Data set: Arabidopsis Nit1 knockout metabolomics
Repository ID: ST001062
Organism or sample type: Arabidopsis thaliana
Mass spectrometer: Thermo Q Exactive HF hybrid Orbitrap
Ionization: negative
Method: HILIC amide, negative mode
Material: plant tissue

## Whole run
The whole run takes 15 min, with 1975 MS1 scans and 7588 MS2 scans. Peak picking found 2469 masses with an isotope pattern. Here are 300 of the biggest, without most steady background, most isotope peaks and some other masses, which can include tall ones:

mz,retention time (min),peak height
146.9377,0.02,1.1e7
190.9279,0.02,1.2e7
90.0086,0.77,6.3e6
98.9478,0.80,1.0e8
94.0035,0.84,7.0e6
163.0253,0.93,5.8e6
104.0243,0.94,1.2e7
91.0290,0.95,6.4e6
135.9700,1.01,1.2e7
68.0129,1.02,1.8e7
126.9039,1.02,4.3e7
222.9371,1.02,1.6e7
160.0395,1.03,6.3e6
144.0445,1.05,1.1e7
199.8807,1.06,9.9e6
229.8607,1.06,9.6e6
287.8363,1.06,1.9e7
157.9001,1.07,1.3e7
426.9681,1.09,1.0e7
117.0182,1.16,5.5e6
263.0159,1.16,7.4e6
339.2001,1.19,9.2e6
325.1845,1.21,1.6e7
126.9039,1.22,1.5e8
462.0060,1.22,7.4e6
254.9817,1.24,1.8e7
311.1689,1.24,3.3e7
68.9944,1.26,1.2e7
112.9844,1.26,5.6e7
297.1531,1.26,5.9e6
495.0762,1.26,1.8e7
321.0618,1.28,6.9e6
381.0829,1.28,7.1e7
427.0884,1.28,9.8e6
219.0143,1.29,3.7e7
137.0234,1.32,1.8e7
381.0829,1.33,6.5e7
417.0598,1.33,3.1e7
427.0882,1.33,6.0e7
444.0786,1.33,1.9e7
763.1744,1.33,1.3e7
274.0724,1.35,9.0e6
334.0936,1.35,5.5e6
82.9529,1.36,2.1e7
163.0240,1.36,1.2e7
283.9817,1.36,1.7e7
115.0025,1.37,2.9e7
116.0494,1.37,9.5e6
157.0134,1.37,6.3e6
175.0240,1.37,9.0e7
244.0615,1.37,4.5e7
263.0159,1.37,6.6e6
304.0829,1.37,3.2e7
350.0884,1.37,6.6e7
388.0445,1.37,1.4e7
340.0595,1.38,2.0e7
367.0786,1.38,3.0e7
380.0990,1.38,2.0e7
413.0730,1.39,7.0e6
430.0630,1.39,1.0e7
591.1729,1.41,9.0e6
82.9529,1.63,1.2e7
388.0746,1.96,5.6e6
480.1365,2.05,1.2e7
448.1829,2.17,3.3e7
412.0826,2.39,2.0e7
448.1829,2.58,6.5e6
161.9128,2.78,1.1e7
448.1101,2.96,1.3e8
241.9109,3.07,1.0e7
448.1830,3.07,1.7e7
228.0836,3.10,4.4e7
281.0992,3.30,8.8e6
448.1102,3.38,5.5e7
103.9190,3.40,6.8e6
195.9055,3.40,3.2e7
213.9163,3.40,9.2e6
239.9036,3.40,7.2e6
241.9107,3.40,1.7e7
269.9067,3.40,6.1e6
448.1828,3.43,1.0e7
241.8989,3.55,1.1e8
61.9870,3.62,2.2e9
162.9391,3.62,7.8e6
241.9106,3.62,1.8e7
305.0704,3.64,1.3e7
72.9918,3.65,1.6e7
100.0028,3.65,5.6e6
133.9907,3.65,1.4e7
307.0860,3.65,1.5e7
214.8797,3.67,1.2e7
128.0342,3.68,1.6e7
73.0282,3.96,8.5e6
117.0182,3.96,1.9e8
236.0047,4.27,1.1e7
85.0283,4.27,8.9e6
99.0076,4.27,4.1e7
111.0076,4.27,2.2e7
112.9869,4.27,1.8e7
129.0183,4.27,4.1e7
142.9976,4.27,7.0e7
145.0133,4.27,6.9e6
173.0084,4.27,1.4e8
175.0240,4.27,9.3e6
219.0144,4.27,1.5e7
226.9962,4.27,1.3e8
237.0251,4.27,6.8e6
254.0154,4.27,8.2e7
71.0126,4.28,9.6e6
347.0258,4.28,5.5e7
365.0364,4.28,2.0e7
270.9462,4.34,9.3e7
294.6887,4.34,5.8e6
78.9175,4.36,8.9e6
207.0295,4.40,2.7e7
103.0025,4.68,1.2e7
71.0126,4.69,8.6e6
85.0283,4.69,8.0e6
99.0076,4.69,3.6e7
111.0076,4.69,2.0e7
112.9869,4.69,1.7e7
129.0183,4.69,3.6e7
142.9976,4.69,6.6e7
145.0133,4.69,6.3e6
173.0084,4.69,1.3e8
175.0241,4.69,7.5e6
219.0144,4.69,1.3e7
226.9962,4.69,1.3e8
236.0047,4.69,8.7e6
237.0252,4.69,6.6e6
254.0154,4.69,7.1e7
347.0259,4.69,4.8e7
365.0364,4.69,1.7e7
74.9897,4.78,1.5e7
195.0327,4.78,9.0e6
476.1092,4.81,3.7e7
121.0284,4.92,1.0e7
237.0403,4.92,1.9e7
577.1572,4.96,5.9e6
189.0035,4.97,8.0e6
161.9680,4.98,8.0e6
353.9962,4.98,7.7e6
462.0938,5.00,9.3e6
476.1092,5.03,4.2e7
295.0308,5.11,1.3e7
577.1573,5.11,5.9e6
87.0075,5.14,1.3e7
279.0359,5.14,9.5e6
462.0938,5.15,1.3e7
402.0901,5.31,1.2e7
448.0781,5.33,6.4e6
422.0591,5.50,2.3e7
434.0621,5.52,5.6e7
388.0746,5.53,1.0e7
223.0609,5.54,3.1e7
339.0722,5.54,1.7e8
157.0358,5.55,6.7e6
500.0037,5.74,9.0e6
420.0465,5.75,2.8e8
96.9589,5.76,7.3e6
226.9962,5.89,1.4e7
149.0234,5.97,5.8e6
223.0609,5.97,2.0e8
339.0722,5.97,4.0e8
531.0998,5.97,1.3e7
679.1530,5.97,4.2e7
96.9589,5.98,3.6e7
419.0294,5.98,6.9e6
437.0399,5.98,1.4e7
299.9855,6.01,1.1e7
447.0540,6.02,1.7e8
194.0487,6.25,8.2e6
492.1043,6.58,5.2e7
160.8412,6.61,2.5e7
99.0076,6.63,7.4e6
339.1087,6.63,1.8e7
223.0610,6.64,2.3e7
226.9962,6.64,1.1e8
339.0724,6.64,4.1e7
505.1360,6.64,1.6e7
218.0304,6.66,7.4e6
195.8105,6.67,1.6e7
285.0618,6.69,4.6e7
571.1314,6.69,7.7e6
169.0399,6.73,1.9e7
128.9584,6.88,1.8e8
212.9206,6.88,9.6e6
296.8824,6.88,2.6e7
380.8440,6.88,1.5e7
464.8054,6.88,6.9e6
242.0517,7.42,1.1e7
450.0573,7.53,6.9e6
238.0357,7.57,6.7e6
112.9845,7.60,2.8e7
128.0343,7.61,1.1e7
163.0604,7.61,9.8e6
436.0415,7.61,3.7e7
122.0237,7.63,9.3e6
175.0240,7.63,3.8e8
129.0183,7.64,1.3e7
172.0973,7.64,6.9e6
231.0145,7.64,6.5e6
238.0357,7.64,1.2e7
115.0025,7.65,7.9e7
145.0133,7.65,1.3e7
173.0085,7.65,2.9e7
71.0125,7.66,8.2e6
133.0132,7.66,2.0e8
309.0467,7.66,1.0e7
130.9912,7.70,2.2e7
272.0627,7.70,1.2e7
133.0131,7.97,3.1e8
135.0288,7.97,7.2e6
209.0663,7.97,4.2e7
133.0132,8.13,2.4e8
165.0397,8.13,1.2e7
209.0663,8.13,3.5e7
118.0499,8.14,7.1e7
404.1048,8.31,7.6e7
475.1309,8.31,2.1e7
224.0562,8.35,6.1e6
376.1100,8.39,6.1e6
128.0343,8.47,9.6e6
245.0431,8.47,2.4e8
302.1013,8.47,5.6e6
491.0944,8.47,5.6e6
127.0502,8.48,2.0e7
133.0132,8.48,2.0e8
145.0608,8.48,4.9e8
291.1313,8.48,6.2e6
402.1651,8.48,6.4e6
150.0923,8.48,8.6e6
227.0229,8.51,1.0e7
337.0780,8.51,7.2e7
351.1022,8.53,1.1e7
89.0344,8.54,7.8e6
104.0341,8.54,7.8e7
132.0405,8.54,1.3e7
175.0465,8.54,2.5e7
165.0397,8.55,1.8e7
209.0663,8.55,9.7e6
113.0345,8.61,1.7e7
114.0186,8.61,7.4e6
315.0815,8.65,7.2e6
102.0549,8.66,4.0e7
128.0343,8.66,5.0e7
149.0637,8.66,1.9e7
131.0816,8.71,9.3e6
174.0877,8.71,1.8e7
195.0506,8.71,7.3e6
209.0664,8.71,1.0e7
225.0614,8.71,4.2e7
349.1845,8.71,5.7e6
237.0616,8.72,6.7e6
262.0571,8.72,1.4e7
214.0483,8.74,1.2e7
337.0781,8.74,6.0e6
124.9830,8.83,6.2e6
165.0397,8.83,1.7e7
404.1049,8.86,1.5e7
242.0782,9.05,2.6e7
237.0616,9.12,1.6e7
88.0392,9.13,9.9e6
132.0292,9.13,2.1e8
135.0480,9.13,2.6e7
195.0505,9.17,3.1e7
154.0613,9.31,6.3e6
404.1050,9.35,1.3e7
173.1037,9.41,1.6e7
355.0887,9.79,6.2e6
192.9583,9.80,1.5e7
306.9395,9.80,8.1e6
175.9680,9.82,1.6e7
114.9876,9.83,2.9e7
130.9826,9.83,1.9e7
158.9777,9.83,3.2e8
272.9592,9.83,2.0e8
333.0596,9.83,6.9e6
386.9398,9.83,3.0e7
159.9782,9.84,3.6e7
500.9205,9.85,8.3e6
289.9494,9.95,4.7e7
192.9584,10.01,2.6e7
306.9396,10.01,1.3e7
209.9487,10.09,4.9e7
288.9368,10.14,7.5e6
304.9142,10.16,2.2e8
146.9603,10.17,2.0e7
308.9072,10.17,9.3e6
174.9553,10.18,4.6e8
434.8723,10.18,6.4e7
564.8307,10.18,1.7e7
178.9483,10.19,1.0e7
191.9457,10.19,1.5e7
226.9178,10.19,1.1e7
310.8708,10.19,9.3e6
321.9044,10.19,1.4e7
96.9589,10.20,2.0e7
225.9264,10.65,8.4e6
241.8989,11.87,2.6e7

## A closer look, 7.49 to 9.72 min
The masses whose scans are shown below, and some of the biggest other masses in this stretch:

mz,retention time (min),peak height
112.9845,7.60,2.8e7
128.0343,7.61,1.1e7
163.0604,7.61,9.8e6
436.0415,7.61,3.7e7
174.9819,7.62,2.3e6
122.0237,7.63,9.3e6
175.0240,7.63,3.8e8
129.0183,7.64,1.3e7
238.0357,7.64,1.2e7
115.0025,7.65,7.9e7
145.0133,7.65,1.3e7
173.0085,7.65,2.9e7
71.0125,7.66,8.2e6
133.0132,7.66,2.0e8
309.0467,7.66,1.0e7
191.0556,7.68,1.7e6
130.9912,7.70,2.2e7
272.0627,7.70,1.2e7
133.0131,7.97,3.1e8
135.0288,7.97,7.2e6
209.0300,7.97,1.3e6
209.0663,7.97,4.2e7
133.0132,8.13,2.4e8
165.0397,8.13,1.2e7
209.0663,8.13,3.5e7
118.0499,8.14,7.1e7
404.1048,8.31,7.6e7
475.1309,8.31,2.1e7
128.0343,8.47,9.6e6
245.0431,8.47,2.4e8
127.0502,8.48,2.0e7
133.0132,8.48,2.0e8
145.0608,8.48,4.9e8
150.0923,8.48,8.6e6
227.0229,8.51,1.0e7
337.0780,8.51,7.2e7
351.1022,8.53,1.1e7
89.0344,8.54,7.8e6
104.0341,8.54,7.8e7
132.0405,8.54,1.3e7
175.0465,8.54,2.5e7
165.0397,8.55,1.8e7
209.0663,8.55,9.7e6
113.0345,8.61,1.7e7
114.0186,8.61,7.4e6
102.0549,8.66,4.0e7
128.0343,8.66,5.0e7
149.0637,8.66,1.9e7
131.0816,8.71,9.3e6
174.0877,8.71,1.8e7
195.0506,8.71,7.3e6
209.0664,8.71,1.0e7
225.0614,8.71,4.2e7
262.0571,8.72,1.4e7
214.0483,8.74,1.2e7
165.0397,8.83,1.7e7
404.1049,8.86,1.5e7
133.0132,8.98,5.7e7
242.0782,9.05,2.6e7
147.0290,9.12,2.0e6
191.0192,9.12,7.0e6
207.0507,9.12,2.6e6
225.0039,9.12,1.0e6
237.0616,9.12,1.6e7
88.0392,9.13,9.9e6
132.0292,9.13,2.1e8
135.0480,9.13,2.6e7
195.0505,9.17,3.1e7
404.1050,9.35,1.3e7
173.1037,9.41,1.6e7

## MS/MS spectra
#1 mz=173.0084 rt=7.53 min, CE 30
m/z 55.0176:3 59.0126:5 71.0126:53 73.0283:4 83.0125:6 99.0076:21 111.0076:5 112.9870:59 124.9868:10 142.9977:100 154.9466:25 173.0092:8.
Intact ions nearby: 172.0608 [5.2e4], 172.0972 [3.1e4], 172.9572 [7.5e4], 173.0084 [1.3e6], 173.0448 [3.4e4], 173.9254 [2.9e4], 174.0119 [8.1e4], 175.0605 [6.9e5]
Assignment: [M-H]-, C6H6O6, O1C(=O)C(=O)C(=O)C1C(O)CO, Dehydroascorbic acid [level 2].
Annotated peaks:
  173.0092 = C6H5O6- (precursor)
  142.9977 = C5H3O5-
  112.9870 = C4HO4- from *C1OC(=O)C(=O)C1=O
  111.0076 = C5H3O3-
  99.0076 = C4H3O3-
  83.0125 = C4H3O2-
  73.0283 = C3H5O2-
  71.0126 = C3H3O2-
  59.0126 = C2H3O2- acetate or sugar cross-ring ion
  55.0176 = C3H3O-

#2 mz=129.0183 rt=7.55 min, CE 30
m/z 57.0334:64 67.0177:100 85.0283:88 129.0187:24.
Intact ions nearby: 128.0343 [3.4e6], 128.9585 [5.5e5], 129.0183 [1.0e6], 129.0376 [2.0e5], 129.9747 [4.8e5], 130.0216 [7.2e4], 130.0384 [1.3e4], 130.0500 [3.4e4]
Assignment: Ion formula C5H5O4-; adduct and structure open. Possibly formed in the source. Estimated probability 1.00.
Annotated peaks:
  129.0187 = C5H5O4- (precursor)
  85.0283 = C4H5O2-
  67.0177 = C4H3O-
  57.0334 = C3H5O-

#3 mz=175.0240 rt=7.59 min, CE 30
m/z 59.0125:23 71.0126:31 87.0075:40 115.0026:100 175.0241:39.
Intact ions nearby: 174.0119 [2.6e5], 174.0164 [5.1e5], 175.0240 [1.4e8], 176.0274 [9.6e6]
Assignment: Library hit: Ascorbic acid; C6H8O6; [M-H]-; O=C1OC(C(O)CO)C(O)=C1O. The isomer OCC(O)c1oc(O)c(O)c1O fits about as well.
Annotated peaks:
  175.0241 = C6H7O6- (precursor)
  115.0026 = C4H3O4-
  87.0075 = C3H3O3-
  71.0126 = C3H3O2-
  59.0125 = C2H3O2-

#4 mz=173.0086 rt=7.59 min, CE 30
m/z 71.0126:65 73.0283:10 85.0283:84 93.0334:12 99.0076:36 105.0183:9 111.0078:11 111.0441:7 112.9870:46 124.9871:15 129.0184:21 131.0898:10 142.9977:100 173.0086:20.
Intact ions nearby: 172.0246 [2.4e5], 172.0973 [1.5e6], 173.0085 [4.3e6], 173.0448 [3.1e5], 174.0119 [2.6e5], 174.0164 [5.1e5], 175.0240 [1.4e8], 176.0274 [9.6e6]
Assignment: Ion formula C6H5O6-; adduct and structure open. Estimated probability 0.92.
Annotated peaks:
  173.0086 = C6H5O6- (precursor)
  142.9977 = C5H3O5-
  129.0184 = C5H5O4-
  112.9870 = C4HO4-
  111.0078 = C5H3O3-
  99.0076 = C4H3O3-
  85.0283 = C4H5O2-
  73.0283 = C3H5O2-
  71.0126 = C3H3O2-

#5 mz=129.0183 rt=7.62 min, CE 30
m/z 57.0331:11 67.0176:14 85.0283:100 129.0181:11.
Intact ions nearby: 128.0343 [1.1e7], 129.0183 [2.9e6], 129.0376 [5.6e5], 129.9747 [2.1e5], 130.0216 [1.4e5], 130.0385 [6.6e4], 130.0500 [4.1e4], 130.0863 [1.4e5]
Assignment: Comes out with scan 4, which has this ion among its fragments, so it may be a piece broken off in the ion source. From this scan alone: Ion formula C5H5O4-; adduct and structure open. Estimated probability 1.00.
Annotated peaks:
  129.0181 = C5H5O4- (precursor)
  85.0283 = C4H5O2-
  67.0176 = C4H3O-
  57.0331 = C3H5O-

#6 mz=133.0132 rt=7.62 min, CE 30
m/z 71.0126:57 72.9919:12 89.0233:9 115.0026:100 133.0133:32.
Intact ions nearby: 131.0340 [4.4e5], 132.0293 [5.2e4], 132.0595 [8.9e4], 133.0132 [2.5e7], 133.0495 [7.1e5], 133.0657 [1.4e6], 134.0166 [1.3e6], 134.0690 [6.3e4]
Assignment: Ion formula C4H5O5-; adduct and structure open. Estimated probability 0.92.
Annotated peaks:
  133.0133 = C4H5O5- (precursor)
  115.0026 = C4H3O4-
  89.0233 = C3H5O3-
  72.9919 = C2HO3-
  71.0126 = C3H3O2-

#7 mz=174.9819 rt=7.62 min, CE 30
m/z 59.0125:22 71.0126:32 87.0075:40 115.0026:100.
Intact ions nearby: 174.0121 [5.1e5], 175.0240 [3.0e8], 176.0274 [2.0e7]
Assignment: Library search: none. No formula scored well. The spectrum may be mixed.

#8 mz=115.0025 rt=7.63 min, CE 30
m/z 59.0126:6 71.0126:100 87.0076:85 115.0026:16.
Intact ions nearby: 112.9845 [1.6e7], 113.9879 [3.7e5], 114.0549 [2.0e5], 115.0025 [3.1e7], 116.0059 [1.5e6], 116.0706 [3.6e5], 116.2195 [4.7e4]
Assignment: Elutes with scan 3, whose fragments include this mass, so it may be a piece broken off in the ion source. Going by this scan only: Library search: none. No formula scored well. Precursor loses CO to 87.0076, CO2 to 71.0126.

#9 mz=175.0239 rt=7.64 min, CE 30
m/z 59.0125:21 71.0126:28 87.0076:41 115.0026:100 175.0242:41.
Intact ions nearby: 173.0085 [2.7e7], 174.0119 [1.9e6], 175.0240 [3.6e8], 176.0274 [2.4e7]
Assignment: [M-H]-, C6H8O6, OC1=C(O)C(C(O)CO)OC1=O, Ascorbic acid [level 2] The spectrum does not separate it from OCC(O)c1oc(O)c(O)c1O.
Annotated peaks:
  175.0242 = C6H7O6- (precursor)
  115.0026 = C4H3O4-
  87.0076 = C3H3O3-
  71.0126 = C3H3O2-
  59.0125 = C2H3O2-

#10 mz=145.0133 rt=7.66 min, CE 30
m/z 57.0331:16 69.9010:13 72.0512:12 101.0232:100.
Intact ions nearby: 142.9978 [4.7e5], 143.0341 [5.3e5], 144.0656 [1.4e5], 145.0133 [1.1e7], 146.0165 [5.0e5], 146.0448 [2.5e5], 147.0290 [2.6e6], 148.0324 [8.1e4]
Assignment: Tentative composition C5H5O5-. Estimated probability 0.55.
Annotated peaks:
  101.0232 = C4H5O3-
  57.0331 = C3H5O-
Ranked candidates for C5H6O5 [M-H]-:
  32% Alpha-ketoglutaric acid, O=C(O)CCC(=O)C(=O)O
  68% other

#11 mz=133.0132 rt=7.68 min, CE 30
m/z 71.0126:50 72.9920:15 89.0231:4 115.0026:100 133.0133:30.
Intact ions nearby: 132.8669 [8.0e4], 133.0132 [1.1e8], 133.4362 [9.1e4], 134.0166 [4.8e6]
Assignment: Ion formula C4H5O5-; adduct and structure open. Estimated probability 0.92.
Annotated peaks:
  133.0133 = C4H5O5- (precursor)
  115.0026 = C4H3O4-
  89.0231 = C3H5O3-
  72.9920 = C2HO3-
  71.0126 = C3H3O2-

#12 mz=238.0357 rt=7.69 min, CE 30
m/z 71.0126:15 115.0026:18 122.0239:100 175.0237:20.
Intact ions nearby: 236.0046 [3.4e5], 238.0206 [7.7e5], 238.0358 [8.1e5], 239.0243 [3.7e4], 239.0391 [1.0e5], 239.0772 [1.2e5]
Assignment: Ion C10H8NO6-, likely [M-H]- of C10H9NO6; structure open. Estimated probability 0.99.
Annotated peaks:
  122.0239 = C6H4NO2-
  115.0026 = C4H3O4-
  71.0126 = C3H3O2-

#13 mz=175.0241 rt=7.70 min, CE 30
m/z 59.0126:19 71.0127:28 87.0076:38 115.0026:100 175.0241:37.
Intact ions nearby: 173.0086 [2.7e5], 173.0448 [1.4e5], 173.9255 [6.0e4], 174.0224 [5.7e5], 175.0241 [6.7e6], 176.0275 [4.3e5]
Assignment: C6H8O6, seen as [M-H]-. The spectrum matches Ascorbic acid, O1C(=O)C(O)=C(O)C1C(O)CO (MSI level 2). The isomer OCC(O)c1oc(O)c(O)c1O fits about as well.
Annotated peaks:
  175.0241 = C6H7O6- (precursor)
  115.0026 = C4H3O4-
  87.0076 = C3H3O3-
  71.0127 = C3H3O2-
  59.0126 = C2H3O2-

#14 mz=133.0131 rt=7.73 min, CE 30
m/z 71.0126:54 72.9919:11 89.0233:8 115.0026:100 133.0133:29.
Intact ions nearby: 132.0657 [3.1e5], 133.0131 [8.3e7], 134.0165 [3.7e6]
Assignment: Ion formula C4H5O5-; adduct and structure open. Estimated probability 0.92.
Annotated peaks:
  133.0133 = C4H5O5- (precursor)
  115.0026 = C4H3O4-
  89.0233 = C3H5O3-
  72.9919 = C2HO3-
  71.0126 = C3H3O2-

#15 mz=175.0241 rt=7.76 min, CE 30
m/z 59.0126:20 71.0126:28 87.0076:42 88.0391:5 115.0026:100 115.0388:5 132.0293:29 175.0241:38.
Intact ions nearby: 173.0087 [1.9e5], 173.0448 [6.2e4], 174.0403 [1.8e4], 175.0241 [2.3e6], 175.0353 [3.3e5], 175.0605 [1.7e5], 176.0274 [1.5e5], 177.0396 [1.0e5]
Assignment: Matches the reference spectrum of Ascorbic acid. Formula C6H8O6, ion [M-H]-, structure O=C1OC(C(O)CO)C(O)=C1O. The isomer OCC(O)c1oc(O)c(O)c1O fits about as well.
Annotated peaks:
  175.0241 = C6H7O6- (precursor)
  115.0026 = C4H3O4-
  87.0076 = C3H3O3-
  71.0126 = C3H3O2-
  59.0126 = C2H3O2-

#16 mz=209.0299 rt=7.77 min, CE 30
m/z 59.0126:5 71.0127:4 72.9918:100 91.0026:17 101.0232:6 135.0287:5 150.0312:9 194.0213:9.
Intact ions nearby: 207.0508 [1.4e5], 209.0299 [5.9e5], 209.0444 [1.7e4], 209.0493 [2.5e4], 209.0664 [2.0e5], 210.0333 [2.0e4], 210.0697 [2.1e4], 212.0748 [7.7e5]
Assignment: Ion formula C6H9O8-; adduct and structure open. Estimated probability 0.94.
Annotated peaks:
  135.0287 = C4H7O5-
  101.0232 = C4H5O3-
  91.0026 = C2H3O4-
  72.9918 = C2HO3-
  71.0127 = C3H3O2-
  59.0126 = C2H3O2-

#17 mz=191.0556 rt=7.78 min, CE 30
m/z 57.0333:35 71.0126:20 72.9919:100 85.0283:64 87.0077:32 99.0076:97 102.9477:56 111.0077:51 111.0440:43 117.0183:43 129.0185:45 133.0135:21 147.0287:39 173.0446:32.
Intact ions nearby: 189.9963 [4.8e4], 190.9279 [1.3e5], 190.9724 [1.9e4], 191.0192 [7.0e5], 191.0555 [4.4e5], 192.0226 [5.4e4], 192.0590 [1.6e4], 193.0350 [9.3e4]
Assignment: Ion formula C7H11O6-; adduct and structure open. Estimated probability 1.00.
Annotated peaks:
  173.0446 = C7H9O5-
  147.0287 = C5H7O5-
  133.0135 = C4H5O5-
  129.0185 = C5H5O4-
  117.0183 = C4H5O4-
  111.0440 = C6H7O2-
  111.0077 = C5H3O3-
  99.0076 = C4H3O3-
  87.0077 = C3H3O3-
  85.0283 = C4H5O2-
  72.9919 = C2HO3-
  71.0126 = C3H3O2-
  57.0333 = C3H5O-

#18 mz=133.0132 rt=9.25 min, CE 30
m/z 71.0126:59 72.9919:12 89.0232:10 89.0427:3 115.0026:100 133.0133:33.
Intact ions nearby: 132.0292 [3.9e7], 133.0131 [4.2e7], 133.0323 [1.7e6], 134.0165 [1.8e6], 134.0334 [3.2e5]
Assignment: Ion formula C4H5O5-; adduct and structure open. Estimated probability 0.92.
Annotated peaks:
  133.0133 = C4H5O5- (precursor)
  115.0026 = C4H3O4-
  89.0232 = C3H5O3-
  72.9919 = C2HO3-
  71.0126 = C3H3O2-

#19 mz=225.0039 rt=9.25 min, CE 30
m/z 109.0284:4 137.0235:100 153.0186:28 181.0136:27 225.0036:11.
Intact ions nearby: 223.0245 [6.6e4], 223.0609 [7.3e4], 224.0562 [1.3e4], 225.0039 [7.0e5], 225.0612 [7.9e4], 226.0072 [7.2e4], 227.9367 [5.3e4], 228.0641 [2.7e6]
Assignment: Ion C9H5O7-, likely [M-H]- of C9H6O7; structure open. Estimated probability 0.99.
Annotated peaks:
  225.0036 = C9H5O7- (precursor)
  181.0136 = C8H5O5-
  153.0186 = C7H5O4-
  137.0235 = C7H5O3-
  109.0284 = C6H5O2-
Ranked candidates for C9H6O7 [M-H]-:
  9% O=C(O)c1cc(O)c(O)c(=O)cc1C(=O)O (in silico)
  5% 2,4-dihydroxy-5-oxalobenzoic acid, O=C(O)C(=O)c1cc(C(=O)O)c(O)cc1O
  3% 5-hydroxybenzene-1,2,3-tricarboxylic acid, O=C(O)c1cc(O)cc(C(=O)O)c1C(=O)O
  83% other

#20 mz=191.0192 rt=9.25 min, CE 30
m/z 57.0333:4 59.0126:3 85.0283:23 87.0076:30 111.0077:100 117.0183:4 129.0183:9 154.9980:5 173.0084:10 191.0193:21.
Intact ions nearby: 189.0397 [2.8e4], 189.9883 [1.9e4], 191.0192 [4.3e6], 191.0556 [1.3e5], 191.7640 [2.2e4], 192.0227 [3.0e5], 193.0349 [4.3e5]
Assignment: Level 2: Citric acid | C6H8O7 | [M-H]- | C(=O)(O)C(O)(CC(=O)O)CC(=O)O.
Annotated peaks:
  191.0193 = C6H7O7- (precursor)
  173.0084 = C6H5O6-
  129.0183 = C5H5O4-
  111.0077 = C5H3O3-
  87.0076 = C3H3O3-
  85.0283 = C4H5O2-
  57.0333 = C3H5O-

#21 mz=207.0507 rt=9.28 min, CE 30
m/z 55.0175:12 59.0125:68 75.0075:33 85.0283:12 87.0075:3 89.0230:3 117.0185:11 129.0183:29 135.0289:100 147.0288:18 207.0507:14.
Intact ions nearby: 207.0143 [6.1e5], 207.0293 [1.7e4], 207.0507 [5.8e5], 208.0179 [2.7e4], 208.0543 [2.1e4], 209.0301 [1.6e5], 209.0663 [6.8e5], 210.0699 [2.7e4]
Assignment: Ion formula C7H11O7-; adduct and structure open. Estimated probability 1.00.
Annotated peaks:
  207.0507 = C7H11O7- (precursor)
  147.0288 = C5H7O5-
  135.0289 = C4H7O5-
  129.0183 = C5H5O4-
  117.0185 = C4H5O4-
  85.0283 = C4H5O2-
  75.0075 = C2H3O3-
  59.0125 = C2H3O2-
  55.0175 = C3H3O-

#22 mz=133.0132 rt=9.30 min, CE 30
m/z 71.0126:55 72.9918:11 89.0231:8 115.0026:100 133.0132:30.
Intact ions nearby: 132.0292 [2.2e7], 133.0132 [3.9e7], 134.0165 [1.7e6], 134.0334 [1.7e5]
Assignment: Ion formula C4H5O5-; adduct and structure open. Estimated probability 0.92.
Annotated peaks:
  133.0132 = C4H5O5- (precursor)
  115.0026 = C4H3O4-
  89.0231 = C3H5O3-
  72.9918 = C2HO3-
  71.0126 = C3H3O2-

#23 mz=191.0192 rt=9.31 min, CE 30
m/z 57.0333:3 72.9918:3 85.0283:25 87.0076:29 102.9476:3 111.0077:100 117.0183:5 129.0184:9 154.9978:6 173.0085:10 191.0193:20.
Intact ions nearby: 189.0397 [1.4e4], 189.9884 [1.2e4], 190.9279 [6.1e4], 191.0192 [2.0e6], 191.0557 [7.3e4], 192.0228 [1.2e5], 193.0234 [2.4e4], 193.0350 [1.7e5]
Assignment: [M-H]- of Citric acid (C6H8O7); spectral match. O=C(O)CC(O)(CC(=O)O)C(=O)O.
Annotated peaks:
  191.0193 = C6H7O7- (precursor)
  173.0085 = C6H5O6-
  129.0184 = C5H5O4-
  111.0077 = C5H3O3-
  87.0076 = C3H3O3-
  85.0283 = C4H5O2-
  57.0333 = C3H5O-

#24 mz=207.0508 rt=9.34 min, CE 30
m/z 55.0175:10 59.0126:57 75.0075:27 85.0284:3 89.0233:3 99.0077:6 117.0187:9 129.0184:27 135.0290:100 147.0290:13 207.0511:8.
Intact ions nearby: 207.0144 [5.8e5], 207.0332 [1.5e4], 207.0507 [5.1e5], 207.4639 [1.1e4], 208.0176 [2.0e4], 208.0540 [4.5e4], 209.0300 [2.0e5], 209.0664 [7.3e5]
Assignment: Ion formula C7H11O7-; adduct and structure open. Estimated probability 1.00.
Annotated peaks:
  207.0511 = C7H11O7- (precursor)
  147.0290 = C5H7O5-
  135.0290 = C4H7O5-
  129.0184 = C5H5O4-
  117.0187 = C4H5O4-
  99.0077 = C4H3O3-
  75.0075 = C2H3O3-
  59.0126 = C2H3O2-
  55.0175 = C3H3O-

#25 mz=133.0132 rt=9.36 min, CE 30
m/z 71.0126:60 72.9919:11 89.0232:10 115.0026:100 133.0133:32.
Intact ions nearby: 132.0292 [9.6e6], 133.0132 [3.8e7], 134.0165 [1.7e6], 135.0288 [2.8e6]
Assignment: Ion formula C4H5O5-; adduct and structure open. Estimated probability 0.92.
Annotated peaks:
  133.0133 = C4H5O5- (precursor)
  115.0026 = C4H3O4-
  89.0232 = C3H5O3-
  72.9919 = C2HO3-
  71.0126 = C3H3O2-

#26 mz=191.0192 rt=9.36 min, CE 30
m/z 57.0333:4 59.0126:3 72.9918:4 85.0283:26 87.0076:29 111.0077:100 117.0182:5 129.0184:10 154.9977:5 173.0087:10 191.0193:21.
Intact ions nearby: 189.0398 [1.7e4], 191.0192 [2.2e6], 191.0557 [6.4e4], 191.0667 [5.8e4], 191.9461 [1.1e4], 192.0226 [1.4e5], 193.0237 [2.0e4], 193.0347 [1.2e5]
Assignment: Citric acid, C6H8O7, [M-H]-, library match (level 2). SMILES O=C(O)CC(O)(CC(=O)O)C(=O)O.
Annotated peaks:
  191.0193 = C6H7O7- (precursor)
  173.0087 = C6H5O6-
  129.0184 = C5H5O4-
  111.0077 = C5H3O3-
  87.0076 = C3H3O3-
  85.0283 = C4H5O2-
  57.0333 = C3H5O-

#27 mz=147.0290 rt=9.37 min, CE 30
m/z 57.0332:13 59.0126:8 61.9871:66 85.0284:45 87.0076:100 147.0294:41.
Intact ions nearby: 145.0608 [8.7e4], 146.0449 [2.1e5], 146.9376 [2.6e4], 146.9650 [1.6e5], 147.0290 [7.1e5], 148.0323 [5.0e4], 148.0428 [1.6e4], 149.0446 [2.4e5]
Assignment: Ion formula C5H7O5-; adduct and structure open. Estimated probability 0.92.
Annotated peaks:
  147.0294 = C5H7O5- (precursor)
  87.0076 = C3H3O3-
  85.0284 = C4H5O2-
  59.0126 = C2H3O2-
  57.0332 = C3H5O-

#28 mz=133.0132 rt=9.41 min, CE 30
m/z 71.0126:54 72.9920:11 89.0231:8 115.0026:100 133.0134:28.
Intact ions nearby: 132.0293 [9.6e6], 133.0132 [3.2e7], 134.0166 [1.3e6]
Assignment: Ion formula C4H5O5-; adduct and structure open. Estimated probability 0.92.
Annotated peaks:
  133.0134 = C4H5O5- (precursor)
  115.0026 = C4H3O4-
  89.0231 = C3H5O3-
  72.9920 = C2HO3-
  71.0126 = C3H3O2-

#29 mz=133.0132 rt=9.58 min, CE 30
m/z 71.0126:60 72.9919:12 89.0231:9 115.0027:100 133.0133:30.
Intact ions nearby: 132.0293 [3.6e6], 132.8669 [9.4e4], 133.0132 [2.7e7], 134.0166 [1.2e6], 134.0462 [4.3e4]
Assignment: Ion formula C4H5O5-; adduct and structure open. Estimated probability 0.92.
Annotated peaks:
  133.0133 = C4H5O5- (precursor)
  115.0027 = C4H3O4-
  89.0231 = C3H5O3-
  72.9919 = C2HO3-
  71.0126 = C3H3O2-

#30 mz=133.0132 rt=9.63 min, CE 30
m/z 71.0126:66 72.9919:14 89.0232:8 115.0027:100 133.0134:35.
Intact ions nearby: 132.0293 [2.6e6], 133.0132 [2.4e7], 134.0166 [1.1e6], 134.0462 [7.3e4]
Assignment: Ion formula C4H5O5-; adduct and structure open. Possibly formed in the source. Estimated probability 0.92.
Annotated peaks:
  133.0134 = C4H5O5- (precursor)
  115.0027 = C4H3O4-
  89.0232 = C3H5O3-
  72.9919 = C2HO3-
  71.0126 = C3H3O2-

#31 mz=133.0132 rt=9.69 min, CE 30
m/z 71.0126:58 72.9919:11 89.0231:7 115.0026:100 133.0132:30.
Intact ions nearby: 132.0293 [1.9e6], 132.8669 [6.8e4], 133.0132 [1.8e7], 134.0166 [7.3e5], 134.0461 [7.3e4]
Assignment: Ion formula C4H5O5-; adduct and structure open. Possibly formed in the source. Estimated probability 0.92.
Annotated peaks:
  133.0132 = C4H5O5- (precursor)
  115.0026 = C4H3O4-
  89.0231 = C3H5O3-
  72.9919 = C2HO3-
  71.0126 = C3H3O2-

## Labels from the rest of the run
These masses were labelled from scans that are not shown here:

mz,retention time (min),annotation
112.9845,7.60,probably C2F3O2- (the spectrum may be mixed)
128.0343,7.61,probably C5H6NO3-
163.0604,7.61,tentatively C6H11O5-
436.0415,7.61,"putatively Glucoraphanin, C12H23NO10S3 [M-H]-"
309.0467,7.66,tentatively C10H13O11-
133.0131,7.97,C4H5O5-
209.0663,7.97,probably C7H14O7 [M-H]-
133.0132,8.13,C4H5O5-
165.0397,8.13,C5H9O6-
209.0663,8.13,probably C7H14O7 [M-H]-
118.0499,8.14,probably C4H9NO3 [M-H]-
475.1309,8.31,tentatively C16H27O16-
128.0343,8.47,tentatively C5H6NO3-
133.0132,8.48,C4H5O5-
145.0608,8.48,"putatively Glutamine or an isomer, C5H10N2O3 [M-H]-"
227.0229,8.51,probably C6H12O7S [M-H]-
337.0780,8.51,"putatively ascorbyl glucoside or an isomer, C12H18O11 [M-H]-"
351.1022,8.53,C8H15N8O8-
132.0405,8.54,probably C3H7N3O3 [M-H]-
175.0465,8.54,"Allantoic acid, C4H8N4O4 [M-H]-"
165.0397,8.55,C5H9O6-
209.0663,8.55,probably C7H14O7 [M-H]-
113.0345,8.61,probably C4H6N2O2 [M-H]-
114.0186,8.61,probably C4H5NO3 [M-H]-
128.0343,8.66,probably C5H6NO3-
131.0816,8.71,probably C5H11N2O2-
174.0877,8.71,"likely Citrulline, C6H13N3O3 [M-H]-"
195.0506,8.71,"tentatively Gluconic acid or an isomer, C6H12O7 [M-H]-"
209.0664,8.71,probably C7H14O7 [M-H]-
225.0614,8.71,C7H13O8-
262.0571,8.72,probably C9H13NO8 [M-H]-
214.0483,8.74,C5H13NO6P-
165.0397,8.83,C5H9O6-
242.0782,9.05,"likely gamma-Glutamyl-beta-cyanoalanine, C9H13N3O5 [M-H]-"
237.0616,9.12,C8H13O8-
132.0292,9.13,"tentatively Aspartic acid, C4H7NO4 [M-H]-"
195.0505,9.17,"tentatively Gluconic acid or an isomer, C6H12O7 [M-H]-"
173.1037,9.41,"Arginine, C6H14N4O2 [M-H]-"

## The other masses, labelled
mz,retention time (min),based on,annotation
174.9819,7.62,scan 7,no label
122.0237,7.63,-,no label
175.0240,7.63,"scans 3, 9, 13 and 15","putatively Ascorbic acid or an isomer, C6H8O6 [M-H]-"
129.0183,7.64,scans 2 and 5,C5H5O4-
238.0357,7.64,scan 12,probably C10H9NO6 [M-H]-
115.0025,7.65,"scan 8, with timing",probably an in-source fragment of the molecule that gives 175.0240 (putatively Ascorbic acid or an isomer)
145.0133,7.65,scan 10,tentatively C5H5O5-
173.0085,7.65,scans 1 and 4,"putatively Dehydroascorbic acid, C6H6O6 [M-H]-"
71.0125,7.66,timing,probably an in-source fragment of the molecule that gives 173.0085 (putatively Dehydroascorbic acid)
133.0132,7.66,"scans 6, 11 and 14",C4H5O5-
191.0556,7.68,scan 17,C7H11O6-
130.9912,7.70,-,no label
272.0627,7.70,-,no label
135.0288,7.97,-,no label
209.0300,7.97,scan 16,C6H9O8-
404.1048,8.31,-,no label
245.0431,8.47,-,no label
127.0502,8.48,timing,probably [M-H-H2O]- of the molecule that gives 145.0608 (putatively Glutamine or an isomer)
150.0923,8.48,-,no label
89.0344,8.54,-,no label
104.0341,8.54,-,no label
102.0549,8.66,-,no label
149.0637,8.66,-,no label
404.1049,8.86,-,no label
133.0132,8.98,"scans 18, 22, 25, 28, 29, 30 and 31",C4H5O5-
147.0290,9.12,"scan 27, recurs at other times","C5H7O5- (perhaps background, or a peak's tail)"
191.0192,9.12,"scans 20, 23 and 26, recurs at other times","putatively Citric acid, C6H8O7 [M-H]- (perhaps background, or a peak's tail)"
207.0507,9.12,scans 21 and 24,C7H11O7-
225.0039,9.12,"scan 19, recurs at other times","probably C9H6O7 [M-H]- (perhaps background, or a peak's tail)"
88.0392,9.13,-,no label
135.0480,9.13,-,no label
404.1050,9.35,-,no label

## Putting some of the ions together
- At 7.63 min, 2 masses probably come from one molecule, putatively Ascorbic acid or an isomer (C6H8O6): 175.0240 [M-H]- and 115.0025 fragment.
- At 7.65 min, 2 masses probably come from one molecule, putatively Dehydroascorbic acid (C6H6O6): 173.0085 [M-H]- and 71.0125 fragment.
- At 8.48 min, 2 masses probably come from one molecule, putatively Glutamine or an isomer (C5H10N2O3): 145.0608 [M-H]- and 127.0502 [M-H-H2O]-.